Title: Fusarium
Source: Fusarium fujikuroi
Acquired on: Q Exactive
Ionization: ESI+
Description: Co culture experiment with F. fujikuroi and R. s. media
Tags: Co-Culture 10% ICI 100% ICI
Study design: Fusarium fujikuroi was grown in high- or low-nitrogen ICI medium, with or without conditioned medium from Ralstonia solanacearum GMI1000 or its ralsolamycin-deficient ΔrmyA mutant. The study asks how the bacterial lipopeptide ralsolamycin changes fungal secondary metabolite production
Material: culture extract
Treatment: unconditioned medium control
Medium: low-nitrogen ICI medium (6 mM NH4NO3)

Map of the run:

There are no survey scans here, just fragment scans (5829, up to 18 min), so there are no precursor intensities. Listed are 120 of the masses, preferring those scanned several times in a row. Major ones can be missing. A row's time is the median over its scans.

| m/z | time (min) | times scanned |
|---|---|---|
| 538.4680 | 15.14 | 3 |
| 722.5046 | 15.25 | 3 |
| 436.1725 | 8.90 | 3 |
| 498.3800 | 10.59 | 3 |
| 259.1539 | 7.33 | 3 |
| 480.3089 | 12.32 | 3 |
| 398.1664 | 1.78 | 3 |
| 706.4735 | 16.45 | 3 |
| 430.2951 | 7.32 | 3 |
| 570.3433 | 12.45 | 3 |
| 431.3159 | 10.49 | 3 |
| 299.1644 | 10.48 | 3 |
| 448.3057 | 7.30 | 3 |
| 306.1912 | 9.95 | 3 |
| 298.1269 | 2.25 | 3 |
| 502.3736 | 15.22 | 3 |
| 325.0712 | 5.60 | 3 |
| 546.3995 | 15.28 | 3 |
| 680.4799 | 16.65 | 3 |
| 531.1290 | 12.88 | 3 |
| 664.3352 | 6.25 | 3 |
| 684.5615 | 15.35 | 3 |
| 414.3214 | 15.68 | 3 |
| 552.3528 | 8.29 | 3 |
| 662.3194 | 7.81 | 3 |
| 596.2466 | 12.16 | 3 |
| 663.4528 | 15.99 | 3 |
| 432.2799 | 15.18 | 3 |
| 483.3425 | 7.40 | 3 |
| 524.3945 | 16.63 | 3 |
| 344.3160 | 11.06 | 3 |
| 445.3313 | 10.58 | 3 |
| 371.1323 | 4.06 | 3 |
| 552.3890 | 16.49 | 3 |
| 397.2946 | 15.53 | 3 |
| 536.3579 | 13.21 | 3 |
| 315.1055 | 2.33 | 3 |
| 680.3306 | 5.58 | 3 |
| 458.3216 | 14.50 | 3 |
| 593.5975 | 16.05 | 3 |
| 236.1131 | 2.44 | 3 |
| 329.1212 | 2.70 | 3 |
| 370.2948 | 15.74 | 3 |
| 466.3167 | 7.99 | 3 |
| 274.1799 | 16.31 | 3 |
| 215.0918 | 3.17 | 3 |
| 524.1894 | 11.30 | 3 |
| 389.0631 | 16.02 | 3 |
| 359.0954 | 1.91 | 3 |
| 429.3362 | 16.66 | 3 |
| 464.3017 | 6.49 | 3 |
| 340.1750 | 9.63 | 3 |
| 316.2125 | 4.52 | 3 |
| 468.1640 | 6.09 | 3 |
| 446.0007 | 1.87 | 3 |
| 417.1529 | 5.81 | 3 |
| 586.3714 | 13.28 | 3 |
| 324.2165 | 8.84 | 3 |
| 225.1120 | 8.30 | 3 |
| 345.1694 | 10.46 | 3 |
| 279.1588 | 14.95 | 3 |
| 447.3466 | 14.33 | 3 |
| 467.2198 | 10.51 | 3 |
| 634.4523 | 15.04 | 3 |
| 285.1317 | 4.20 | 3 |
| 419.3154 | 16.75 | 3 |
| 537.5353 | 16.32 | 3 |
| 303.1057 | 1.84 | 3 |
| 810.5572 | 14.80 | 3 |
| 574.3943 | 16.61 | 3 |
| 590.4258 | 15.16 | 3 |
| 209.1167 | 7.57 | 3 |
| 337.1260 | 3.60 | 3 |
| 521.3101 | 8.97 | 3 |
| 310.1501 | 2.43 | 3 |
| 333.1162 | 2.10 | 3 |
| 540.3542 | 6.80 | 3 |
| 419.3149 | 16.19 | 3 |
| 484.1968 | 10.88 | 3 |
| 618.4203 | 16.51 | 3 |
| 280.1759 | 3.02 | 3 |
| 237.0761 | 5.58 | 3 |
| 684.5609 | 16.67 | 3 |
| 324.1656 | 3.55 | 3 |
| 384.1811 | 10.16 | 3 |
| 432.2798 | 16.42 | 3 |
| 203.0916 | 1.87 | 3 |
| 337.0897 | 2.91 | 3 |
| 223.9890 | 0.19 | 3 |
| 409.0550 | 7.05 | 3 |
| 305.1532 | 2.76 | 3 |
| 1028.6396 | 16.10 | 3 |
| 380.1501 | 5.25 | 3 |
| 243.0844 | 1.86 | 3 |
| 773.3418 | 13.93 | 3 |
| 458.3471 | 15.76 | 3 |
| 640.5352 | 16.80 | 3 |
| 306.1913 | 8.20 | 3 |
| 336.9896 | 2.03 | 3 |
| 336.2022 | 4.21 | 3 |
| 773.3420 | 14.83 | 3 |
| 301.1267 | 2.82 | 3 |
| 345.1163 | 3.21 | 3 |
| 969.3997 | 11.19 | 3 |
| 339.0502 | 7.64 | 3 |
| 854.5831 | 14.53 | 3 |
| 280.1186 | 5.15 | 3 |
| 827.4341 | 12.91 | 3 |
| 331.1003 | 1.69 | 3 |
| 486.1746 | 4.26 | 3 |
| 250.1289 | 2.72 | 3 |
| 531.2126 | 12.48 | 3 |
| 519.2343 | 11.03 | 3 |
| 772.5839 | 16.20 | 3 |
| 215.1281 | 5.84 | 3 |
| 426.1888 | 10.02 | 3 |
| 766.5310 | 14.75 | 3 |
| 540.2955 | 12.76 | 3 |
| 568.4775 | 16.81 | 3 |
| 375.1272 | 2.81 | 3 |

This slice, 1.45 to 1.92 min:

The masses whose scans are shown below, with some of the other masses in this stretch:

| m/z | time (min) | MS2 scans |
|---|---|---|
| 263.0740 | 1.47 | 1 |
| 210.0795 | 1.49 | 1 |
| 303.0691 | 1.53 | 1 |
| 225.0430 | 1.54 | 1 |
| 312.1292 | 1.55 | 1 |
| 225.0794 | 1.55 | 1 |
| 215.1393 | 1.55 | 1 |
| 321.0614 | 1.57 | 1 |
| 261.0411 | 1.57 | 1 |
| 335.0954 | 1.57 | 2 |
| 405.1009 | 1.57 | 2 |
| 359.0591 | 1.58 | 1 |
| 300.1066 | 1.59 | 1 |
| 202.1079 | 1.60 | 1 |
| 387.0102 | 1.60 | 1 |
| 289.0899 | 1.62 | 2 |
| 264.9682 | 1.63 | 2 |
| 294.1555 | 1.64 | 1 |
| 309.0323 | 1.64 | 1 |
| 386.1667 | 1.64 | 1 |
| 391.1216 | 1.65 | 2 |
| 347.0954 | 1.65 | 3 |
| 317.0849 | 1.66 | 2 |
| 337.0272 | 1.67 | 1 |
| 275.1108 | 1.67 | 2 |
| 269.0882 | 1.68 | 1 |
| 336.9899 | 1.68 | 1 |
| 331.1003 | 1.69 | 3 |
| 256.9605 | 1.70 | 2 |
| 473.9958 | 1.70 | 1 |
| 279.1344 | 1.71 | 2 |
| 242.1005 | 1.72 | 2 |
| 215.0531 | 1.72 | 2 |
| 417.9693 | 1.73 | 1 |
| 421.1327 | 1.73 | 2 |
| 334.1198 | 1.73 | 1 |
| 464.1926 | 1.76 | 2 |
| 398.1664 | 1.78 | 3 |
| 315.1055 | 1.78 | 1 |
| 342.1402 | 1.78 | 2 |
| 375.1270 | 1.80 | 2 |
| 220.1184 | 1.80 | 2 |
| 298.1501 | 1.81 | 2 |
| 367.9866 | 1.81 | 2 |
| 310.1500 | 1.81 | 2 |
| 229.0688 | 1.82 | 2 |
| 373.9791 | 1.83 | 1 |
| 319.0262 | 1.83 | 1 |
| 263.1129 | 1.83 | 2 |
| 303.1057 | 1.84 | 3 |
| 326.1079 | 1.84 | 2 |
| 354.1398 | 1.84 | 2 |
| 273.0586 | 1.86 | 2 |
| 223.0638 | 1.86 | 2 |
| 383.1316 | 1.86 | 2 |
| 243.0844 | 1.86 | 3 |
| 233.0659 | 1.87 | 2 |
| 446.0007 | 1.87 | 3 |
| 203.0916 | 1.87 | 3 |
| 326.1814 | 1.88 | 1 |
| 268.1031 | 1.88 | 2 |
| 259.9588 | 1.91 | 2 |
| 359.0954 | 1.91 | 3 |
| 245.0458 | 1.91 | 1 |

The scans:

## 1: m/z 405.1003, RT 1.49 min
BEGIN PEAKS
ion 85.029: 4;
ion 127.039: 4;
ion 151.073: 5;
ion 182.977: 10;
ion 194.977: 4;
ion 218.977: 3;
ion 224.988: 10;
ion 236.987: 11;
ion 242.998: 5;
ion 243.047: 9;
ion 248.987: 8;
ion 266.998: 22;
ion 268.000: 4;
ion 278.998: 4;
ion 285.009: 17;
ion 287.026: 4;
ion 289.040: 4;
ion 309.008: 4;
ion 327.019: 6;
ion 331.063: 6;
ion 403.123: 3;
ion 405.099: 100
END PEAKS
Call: By mass alone: 127.039 C6H7O3+, 85.029 C4H5O2+.

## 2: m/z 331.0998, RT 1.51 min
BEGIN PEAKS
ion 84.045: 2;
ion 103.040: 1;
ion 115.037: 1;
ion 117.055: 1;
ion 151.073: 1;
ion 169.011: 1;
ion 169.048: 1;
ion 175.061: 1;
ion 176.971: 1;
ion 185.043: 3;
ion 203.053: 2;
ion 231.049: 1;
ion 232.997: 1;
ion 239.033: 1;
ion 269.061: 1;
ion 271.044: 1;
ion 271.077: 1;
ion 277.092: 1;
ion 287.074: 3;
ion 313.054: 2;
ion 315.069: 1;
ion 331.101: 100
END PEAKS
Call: Ion C12H20NaO9+, likely [M+Na]+ of C12H20O9; structure open. Estimated probability 0.77.
Peaks: 103.040: C4H7O3+; 115.037: C3H8NaO3+; 117.055: C5H9O3+; 151.073: C7H12NaO2+ (loss of C5H8O7); 169.011: C5H6NaO5+ (loss of C7H14O4); 169.048: C6H10NaO4+ (loss of C6H10O5); 175.061: C7H11O5+ (loss of C5H9NaO4); 185.043: C6H10NaO5+ (loss of C6H10O4); 203.053: C6H12NaO6+ (loss of C6H8O3); 231.049: C7H12NaO7+ (loss of C5H8O2); 271.044: C9H12NaO8+ (loss of C3H8O); 277.092: C11H17O8+ (loss of CH3NaO); 287.074: C10H16NaO8+ (loss of C2H4O); 315.069: C11H16NaO9+ (loss of CH4); 331.101: C12H20NaO9+ precursor

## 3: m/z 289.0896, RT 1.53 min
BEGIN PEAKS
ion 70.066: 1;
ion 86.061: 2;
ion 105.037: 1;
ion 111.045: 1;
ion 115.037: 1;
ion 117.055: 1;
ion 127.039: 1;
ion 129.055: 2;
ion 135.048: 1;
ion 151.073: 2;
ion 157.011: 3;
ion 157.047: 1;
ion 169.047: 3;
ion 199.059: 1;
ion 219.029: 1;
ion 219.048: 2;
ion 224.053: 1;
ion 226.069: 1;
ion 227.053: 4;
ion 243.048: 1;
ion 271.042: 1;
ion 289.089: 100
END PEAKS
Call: Precursor loses C2H6O to 243.048, C5H8O4 to 157.047. By mass alone: 129.055 C6H9O3+, 117.055 C5H9O3+, 111.045 C6H7O2+, 86.061 C4H8NO+, 70.066 C4H8N+. Often a marker: 70.066 (proline immonium); isomers are possible.

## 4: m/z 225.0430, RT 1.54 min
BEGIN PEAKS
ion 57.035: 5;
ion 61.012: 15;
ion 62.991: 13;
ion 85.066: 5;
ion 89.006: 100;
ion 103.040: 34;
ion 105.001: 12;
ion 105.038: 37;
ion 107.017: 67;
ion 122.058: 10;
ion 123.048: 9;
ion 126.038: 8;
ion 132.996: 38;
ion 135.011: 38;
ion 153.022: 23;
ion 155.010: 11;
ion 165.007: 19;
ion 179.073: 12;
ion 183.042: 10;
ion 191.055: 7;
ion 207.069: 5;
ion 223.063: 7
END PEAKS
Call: Ranked ion formulas (unconfirmed): C7H13O6S+, score 0.73. If right, neutral C7H12O6S, [M+H]+. If C7H13O6S+: fragment formulas: 191.055 C7H11O6+, 153.022 C4H9O4S+, 135.011 C4H7O3S+, 132.996 C4H5O3S+, 123.048 C4H11O2S+, 107.017 C3H7O2S+, 105.038 C4H9OS+, 105.001 C3H5O2S+, 103.040 C4H7O3+, 89.006 C3H5OS+, 85.066 C5H9O+, 62.991 CH3OS+, 61.012 C2H5S+, 57.035 C3H5O+. Precursor loses C6H10O5 to 62.991.

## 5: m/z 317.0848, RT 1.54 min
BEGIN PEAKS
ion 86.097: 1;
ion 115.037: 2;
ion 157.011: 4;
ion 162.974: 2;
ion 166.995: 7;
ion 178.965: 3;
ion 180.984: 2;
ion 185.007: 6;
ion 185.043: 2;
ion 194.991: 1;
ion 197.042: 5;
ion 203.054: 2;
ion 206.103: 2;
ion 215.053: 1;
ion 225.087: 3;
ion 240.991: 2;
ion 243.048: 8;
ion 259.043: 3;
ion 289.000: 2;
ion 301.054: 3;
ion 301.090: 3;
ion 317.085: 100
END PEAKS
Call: Ranked ion formulas (unconfirmed): C11H18NaO9+, score 0.09. Precursor loses C5H8O4 to 185.043. By mass alone: 86.097 C5H12N+.

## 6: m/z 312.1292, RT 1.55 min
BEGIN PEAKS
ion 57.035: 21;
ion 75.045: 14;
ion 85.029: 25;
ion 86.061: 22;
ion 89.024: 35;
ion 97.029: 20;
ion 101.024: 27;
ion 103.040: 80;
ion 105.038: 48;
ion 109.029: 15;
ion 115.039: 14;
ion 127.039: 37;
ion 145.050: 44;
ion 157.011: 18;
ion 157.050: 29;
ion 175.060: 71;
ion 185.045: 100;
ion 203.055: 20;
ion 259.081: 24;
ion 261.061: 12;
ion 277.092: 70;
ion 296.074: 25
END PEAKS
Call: Best ion formula, uncertain: C11H22NO9+. This ion alone may not settle the call. Estimated probability 0.78.
Peaks: 57.035: C3H5O+; 75.045: C3H7O2+; 85.029: C4H5O2+; 86.061: C4H8NO+; 89.024: C3H5O3+; 97.029: C5H5O2+; 101.024: C4H5O3+; 103.040: C4H7O3+; 109.029: C6H5O2+; 115.039: C5H7O3+ (loss of C6H15NO6); 127.039: C6H7O3+; 145.050: C6H9O4+ (loss of C5H13NO5); 157.050: C7H9O4+; 175.060: C7H11O5+ (loss of C4H11NO4); 185.045: C8H9O5+; 203.055: C8H11O6+; 259.081: C11H15O7+ (loss of 2 H2O + NH3); 277.092: C11H17O8+ (loss of H2O + NH3)

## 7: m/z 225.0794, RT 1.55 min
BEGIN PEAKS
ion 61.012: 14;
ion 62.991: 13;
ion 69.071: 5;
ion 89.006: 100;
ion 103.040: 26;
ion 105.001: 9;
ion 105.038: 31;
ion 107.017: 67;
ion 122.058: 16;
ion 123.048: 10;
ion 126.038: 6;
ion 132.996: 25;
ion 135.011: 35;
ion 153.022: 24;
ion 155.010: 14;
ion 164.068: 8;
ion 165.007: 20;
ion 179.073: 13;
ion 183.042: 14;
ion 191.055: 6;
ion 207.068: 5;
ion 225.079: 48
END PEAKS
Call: Best ion formula, uncertain: C8H17O5S+. Estimated probability 0.58.
Peaks: 61.012: C2H5S+ (loss of C6H12O5); 62.991: CH3OS+ (loss of C7H14O4); 69.071: C5H9+ (loss of C3H8O5S); 89.006: C3H5OS+ (loss of C5H12O4); 103.040: C4H7O3+ (loss of C4H10O2S); 105.001: C3H5O2S+ (loss of C5H12O3); 105.038: C4H9OS+ (loss of C4H8O4); 107.017: C3H7O2S+ (loss of C5H10O3); 123.048: C4H11O2S+ (loss of C4H6O3); 135.011: C4H7O3S+ (loss of C4H10O2); 153.022: C4H9O4S+ (loss of C4H8O); 179.073: C7H15O3S+ (loss of CH2O2); 207.068: C8H15O4S+ (loss of H2O); 225.079: C8H17O5S+ precursor

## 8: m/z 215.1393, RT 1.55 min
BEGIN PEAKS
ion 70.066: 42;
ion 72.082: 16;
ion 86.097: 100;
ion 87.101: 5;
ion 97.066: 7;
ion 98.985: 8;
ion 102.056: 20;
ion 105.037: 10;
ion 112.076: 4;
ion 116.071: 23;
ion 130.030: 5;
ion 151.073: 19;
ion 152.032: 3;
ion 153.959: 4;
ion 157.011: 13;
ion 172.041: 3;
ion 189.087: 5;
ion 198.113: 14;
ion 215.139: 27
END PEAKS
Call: Ion C10H19N2O3+, likely [M+H]+ of C10H18N2O3; structure open. Estimated probability 0.94.
Peaks: 70.066: C4H8N+ (loss of C6H11NO3); 72.082: C4H10N+ (loss of C6H9NO3); 86.097: C5H12N+ (loss of C5H7NO3); 97.066: C6H9O+ (loss of C4H10N2O2); 102.056: C4H8NO2+ (loss of C6H11NO); 112.076: C6H10NO+ (loss of C4H9NO2); 116.071: C5H10NO2+ (loss of C5H9NO); 198.113: C10H16NO3+ (loss of NH3); 215.139: C10H19N2O3+ precursor

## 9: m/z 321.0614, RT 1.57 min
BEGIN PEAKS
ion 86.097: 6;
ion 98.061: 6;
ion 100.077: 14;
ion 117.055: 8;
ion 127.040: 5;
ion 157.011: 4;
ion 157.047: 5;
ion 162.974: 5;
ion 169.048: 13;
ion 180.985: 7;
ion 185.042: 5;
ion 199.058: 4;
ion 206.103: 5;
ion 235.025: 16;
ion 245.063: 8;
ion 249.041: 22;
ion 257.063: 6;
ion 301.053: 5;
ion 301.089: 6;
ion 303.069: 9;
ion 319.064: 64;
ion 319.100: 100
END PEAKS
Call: By mass alone: 117.055 C5H9O3+, 100.077 C5H10NO+, 98.061 C5H8NO+, 86.097 C5H12N+.

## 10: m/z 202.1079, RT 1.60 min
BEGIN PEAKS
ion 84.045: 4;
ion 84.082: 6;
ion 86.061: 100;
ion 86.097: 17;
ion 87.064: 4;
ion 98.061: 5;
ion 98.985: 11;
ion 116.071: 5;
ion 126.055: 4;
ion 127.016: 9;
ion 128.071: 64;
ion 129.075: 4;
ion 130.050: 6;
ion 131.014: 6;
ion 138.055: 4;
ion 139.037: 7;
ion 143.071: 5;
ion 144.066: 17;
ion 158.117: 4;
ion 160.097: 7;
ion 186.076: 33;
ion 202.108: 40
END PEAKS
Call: The ion is C9H16NO4+. Estimated probability 0.99.
Peaks: 84.045: C4H6NO+ (loss of C5H10O3); 84.082: C5H10N+ (loss of C4H6O4); 86.061: C4H8NO+ (loss of C5H8O3); 86.097: C5H12N+ (loss of C4H4O4); 98.061: C5H8NO+ (loss of C4H8O3); 116.071: C5H10NO2+ (loss of C4H6O2); 126.055: C6H8NO2+ (loss of C3H8O2); 128.071: C6H10NO2+ (loss of C3H6O2); 130.050: C5H8NO3+ (loss of C4H8O); 143.071: C7H11O3+ (loss of C2H5NO); 144.066: C6H10NO3+ (loss of C3H6O); 158.117: C8H16NO2+ (loss of CO2); 160.097: C7H14NO3+ (loss of C2H2O); 186.076: C8H12NO4+ (loss of CH4); 202.108: C9H16NO4+ precursor

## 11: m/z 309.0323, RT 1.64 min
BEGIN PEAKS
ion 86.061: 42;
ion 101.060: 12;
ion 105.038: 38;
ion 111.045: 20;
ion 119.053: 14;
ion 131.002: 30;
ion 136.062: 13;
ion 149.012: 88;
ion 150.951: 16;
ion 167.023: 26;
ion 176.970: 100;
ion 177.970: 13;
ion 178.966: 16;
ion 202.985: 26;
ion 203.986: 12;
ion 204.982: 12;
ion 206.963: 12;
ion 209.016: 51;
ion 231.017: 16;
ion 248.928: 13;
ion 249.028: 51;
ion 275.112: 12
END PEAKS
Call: By mass alone: 101.060 C5H9O2+, 86.061 C4H8NO+.

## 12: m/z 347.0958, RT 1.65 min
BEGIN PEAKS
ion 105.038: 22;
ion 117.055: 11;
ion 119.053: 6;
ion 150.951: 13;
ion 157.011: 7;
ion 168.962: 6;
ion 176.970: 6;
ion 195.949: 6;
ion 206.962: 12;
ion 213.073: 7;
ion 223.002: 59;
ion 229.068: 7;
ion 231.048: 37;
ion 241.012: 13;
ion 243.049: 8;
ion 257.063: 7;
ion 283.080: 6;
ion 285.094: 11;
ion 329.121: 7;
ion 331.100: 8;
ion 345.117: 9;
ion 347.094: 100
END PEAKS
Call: Best ion formula, uncertain: C12H20NaO10+. This scan alone may not settle the call.

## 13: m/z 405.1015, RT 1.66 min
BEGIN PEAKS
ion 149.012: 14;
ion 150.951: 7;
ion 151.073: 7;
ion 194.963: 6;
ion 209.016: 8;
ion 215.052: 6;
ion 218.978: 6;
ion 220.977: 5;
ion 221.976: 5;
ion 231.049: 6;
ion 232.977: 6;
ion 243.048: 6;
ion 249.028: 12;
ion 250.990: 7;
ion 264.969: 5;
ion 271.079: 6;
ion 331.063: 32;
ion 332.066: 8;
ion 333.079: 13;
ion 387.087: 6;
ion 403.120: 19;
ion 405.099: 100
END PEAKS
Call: Reads as iron adduct ion (FeC14H27N3O5S+). Estimated probability 0.72.

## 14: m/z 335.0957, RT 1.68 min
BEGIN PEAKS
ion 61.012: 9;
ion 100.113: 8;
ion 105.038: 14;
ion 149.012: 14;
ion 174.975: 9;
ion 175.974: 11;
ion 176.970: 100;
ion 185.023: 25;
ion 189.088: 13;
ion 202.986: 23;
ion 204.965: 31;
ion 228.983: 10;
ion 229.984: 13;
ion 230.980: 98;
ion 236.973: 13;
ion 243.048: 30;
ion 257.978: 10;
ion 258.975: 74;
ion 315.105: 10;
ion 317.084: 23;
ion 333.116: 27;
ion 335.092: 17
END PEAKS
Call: Best ion formula, uncertain: C11H20NaO10+. This scan alone may not settle the call. Some main peaks are unassigned, so the spectrum may be mixed.

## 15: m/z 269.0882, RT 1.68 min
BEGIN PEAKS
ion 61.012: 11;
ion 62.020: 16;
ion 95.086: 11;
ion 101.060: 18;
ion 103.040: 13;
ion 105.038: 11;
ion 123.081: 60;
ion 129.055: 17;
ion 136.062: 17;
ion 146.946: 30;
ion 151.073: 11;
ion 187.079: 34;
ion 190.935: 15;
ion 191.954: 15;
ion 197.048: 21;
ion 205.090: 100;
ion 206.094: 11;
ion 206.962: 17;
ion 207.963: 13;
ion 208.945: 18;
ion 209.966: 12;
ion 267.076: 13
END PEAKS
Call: Ranked ion formulas (unconfirmed): C10H21O4S2+, score 0.08. By mass alone: 136.062 C5H6N5+, 129.055 C6H9O3+, 123.081 C8H11O+, 103.040 C4H7O3+, 101.060 C5H9O2+. Often a marker: 136.062 (protonated adenine); isomers are possible.

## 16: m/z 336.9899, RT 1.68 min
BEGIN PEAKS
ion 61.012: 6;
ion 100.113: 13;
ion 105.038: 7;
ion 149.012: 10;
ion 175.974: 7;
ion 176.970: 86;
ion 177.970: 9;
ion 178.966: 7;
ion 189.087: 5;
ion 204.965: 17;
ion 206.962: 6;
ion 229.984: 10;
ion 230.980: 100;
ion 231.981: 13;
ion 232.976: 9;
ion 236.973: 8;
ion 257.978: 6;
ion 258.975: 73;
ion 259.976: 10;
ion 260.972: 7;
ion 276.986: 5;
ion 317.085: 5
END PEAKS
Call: Reads as inorganic or metal-containing ion. Estimated probability 0.80.

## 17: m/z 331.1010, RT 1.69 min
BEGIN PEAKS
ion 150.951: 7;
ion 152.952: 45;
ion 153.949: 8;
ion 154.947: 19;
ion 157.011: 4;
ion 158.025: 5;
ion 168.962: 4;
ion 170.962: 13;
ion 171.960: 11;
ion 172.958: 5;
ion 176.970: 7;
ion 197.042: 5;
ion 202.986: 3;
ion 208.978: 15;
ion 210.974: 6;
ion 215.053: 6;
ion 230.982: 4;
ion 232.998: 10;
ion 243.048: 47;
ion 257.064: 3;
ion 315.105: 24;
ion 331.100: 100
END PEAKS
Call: Reads as iron adduct ion (FeC12H25N3O2S+). Estimated probability 0.72.

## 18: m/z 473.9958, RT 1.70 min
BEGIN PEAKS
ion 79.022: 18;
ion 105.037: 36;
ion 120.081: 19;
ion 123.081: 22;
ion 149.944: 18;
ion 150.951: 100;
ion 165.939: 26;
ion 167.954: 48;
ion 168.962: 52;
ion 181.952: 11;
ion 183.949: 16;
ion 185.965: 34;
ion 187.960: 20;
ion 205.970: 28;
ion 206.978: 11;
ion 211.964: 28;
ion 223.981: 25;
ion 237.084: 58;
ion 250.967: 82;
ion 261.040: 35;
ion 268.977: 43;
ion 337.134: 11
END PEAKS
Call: Reads as inorganic or metal-containing ion. Estimated probability 0.80.

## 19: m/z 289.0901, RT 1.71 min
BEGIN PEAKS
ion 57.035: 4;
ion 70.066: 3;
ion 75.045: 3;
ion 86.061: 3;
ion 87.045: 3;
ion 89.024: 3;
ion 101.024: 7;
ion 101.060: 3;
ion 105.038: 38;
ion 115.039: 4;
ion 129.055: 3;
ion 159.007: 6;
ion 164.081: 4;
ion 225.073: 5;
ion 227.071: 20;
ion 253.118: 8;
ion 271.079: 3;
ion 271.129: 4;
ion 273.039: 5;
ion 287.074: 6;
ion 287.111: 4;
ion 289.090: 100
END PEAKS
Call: Ranked ion formulas (unconfirmed): C16H17O3S+, score 0.51. If C16H17O3S+: assigned product ions: 271.079 C16H15O2S+, 227.071 C14H11O3+, 225.073 C15H13S+, 129.055 C6H9O3+, 115.039 C5H7O3+, 105.038 C4H9OS+, 101.060 C5H9O2+, 101.024 C4H5O3+, 89.024 C3H5O3+, 87.045 C4H7O2+, 75.045 C3H7O2+, 57.035 C3H5O+.

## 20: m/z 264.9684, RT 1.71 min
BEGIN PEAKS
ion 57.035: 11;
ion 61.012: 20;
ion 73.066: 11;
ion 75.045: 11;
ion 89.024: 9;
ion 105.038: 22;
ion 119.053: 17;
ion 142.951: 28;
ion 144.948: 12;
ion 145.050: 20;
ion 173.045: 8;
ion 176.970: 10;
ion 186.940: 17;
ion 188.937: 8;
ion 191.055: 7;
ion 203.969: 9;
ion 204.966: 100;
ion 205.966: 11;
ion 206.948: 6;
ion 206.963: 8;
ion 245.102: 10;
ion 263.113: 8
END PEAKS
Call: No annotation.

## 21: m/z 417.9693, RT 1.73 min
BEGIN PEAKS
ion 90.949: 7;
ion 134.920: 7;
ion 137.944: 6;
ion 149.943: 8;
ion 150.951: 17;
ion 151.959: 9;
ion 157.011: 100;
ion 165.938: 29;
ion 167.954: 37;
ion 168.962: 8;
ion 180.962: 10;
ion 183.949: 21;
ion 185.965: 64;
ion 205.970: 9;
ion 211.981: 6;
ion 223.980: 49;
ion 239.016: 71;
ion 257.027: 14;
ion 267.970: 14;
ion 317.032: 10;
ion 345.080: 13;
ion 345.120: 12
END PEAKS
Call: No confident match or formula.

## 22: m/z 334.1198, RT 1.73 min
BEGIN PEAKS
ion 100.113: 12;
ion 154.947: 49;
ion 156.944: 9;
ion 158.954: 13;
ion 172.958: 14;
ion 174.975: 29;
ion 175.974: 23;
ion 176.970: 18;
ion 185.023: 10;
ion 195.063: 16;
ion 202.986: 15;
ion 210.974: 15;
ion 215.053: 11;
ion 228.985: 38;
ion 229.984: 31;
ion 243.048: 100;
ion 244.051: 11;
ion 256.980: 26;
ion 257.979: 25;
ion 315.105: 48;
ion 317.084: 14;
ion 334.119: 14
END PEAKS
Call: By mass alone: 100.113 C6H14N+.

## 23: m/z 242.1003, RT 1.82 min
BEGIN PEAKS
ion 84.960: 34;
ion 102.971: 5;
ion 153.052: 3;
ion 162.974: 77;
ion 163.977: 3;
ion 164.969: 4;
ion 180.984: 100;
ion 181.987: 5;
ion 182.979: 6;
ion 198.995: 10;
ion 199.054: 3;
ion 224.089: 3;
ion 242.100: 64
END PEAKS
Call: The ion is C9H17NNaO5+. This ion alone may not settle the call. Some main peaks are unassigned, so the spectrum may be mixed.

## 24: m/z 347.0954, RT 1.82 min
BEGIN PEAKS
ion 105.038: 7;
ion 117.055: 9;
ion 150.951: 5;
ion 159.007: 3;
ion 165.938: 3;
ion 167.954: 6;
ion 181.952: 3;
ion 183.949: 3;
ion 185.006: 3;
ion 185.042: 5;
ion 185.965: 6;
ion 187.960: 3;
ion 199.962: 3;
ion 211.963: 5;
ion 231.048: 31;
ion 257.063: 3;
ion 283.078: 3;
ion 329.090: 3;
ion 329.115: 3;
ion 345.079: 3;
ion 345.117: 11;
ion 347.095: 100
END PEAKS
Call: Ion C12H20NaO10+, likely [M+Na]+ of C12H20O10; structure open. This scan alone may not settle the call. Estimated probability 0.83.
Peaks: 117.055: C5H9O3+; 185.006: C5H6NaO6+ (loss of C7H14O4); 185.042: C6H10NaO5+ (loss of C6H10O5); 231.048: C7H12NaO7+ (loss of C5H8O3); 257.063: C9H14NaO7+ (loss of C3H6O3); 283.078: C11H16NaO7+ (loss of CH2O2 + H2O); 347.095: C12H20NaO10+ precursor

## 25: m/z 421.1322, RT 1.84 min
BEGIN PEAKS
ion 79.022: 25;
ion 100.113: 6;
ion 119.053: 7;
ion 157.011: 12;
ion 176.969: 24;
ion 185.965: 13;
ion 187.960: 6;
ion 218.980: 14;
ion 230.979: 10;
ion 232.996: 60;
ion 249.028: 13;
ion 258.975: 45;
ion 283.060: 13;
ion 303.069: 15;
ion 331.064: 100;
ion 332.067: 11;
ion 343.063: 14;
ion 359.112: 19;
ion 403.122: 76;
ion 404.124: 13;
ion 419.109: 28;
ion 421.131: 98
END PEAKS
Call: Reads as metal adduct ion. Estimated probability 0.54.

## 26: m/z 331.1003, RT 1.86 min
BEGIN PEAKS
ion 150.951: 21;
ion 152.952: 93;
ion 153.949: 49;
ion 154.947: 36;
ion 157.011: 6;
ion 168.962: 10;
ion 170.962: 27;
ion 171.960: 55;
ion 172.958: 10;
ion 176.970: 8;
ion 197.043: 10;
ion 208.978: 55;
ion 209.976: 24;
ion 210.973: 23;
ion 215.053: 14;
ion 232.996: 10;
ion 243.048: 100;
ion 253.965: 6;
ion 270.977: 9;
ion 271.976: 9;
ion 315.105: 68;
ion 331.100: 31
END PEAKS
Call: The ion is C12H20NaO9+. This ion alone may not settle the call.

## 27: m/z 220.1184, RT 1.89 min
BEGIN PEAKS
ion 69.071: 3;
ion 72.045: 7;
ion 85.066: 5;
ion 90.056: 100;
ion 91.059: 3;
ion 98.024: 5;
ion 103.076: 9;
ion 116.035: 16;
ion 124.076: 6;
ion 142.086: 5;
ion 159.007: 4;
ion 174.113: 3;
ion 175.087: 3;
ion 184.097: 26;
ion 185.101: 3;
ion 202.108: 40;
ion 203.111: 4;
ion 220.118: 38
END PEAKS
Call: Level 2: pantothenic acid | C9H17NO5 | [M+H]+ | CC(C)(CO)C(O)C(=O)NCCC(=O)O.
Peaks: 69.071: C5H9+ (loss of C4H9NO5); 72.045: C3H6NO+ (loss of C6H12O4); 85.066: C5H9O+ (loss of C4H9NO4); 90.056: C3H8NO2+ (loss of C6H10O3); 98.024: C4H4NO2+; 103.076: C5H11O2+ (loss of C4H7NO3); 116.035: C4H6NO3+ (loss of C5H12O2); 124.076: C7H10NO+; 142.086: C7H12NO2+ (loss of C2H6O3); 174.113: C8H16NO3+ (loss of CH2O2); 184.097: C9H14NO3+ (loss of 2 H2O); 202.108: C9H16NO4+ (loss of H2O); 220.118: C9H18NO5+ precursor

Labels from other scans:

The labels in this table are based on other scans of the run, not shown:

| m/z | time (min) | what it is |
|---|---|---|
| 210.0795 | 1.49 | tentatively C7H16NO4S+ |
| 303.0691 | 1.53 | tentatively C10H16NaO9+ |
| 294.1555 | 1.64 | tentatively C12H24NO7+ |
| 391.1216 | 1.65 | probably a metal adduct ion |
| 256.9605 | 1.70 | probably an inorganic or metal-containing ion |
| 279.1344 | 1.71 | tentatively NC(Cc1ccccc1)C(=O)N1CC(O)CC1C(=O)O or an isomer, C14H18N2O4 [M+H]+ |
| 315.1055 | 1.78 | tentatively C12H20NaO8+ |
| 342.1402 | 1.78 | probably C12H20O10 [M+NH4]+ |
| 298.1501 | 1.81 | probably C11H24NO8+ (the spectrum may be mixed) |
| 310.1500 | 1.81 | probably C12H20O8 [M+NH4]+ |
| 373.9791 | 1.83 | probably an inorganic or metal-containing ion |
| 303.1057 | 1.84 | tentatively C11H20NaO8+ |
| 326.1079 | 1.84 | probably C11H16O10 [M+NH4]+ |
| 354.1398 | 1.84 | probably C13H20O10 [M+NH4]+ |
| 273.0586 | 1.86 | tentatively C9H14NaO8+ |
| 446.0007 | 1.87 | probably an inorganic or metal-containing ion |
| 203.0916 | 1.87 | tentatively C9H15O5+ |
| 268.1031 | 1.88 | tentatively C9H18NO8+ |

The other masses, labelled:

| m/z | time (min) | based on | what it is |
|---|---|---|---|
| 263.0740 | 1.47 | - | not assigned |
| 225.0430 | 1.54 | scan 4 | not assigned |
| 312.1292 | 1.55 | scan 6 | tentatively C11H22NO9+ |
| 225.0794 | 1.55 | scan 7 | tentatively C8H17O5S+ |
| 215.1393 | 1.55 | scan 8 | probably C10H18N2O3 [M+H]+ |
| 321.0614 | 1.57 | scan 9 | not assigned |
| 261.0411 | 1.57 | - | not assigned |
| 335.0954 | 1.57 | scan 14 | tentatively C11H20NaO10+ (the spectrum may be mixed) |
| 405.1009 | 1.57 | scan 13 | probably an iron adduct ion |
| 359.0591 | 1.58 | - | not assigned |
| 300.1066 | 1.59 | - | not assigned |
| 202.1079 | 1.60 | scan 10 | C9H16NO4+ |
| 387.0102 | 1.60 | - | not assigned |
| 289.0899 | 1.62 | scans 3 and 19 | not assigned |
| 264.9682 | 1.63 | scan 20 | not assigned |
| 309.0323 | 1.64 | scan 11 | not assigned |
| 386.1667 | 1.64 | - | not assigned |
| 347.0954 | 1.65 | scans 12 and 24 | probably C12H20O10 [M+Na]+ |
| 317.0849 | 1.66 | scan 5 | not assigned |
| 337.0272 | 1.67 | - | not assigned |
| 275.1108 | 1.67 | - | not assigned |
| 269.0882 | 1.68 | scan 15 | not assigned |
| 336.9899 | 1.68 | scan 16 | probably an inorganic or metal-containing ion |
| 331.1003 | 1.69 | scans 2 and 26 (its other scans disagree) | probably C12H20O9 [M+Na]+ |
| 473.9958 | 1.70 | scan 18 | probably an inorganic or metal-containing ion |
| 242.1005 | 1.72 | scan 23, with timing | probably [M+Na]+ of the molecule that gives 220.1184 (putatively pantothenic acid) |
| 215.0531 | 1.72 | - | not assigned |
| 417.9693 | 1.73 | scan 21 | not assigned |
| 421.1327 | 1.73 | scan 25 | probably a metal adduct ion |
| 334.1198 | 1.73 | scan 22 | not assigned |
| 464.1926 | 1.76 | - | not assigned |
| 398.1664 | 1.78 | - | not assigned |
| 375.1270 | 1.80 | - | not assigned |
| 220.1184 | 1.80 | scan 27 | putatively pantothenic acid, C9H17NO5 [M+H]+ |
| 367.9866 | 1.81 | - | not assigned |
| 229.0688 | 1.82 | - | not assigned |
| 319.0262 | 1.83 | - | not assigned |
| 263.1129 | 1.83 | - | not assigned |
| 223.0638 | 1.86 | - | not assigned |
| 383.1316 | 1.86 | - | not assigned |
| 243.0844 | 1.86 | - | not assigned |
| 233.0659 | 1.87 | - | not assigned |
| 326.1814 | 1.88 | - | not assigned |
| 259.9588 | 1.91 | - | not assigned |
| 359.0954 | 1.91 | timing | probably [M+Na]+ of the molecule that gives 354.1398 (C13H20O10) |
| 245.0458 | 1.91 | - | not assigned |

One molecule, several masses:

- At 1.80 min, 2 masses probably come from one molecule, putatively pantothenic acid (C9H17NO5): 220.1184 [M+H]+ and 242.1005 [M+Na]+.
- At 1.84 min, 2 masses probably come from one molecule, C13H20O10: 354.1398 [M+NH4]+ and 359.0954 [M+Na]+.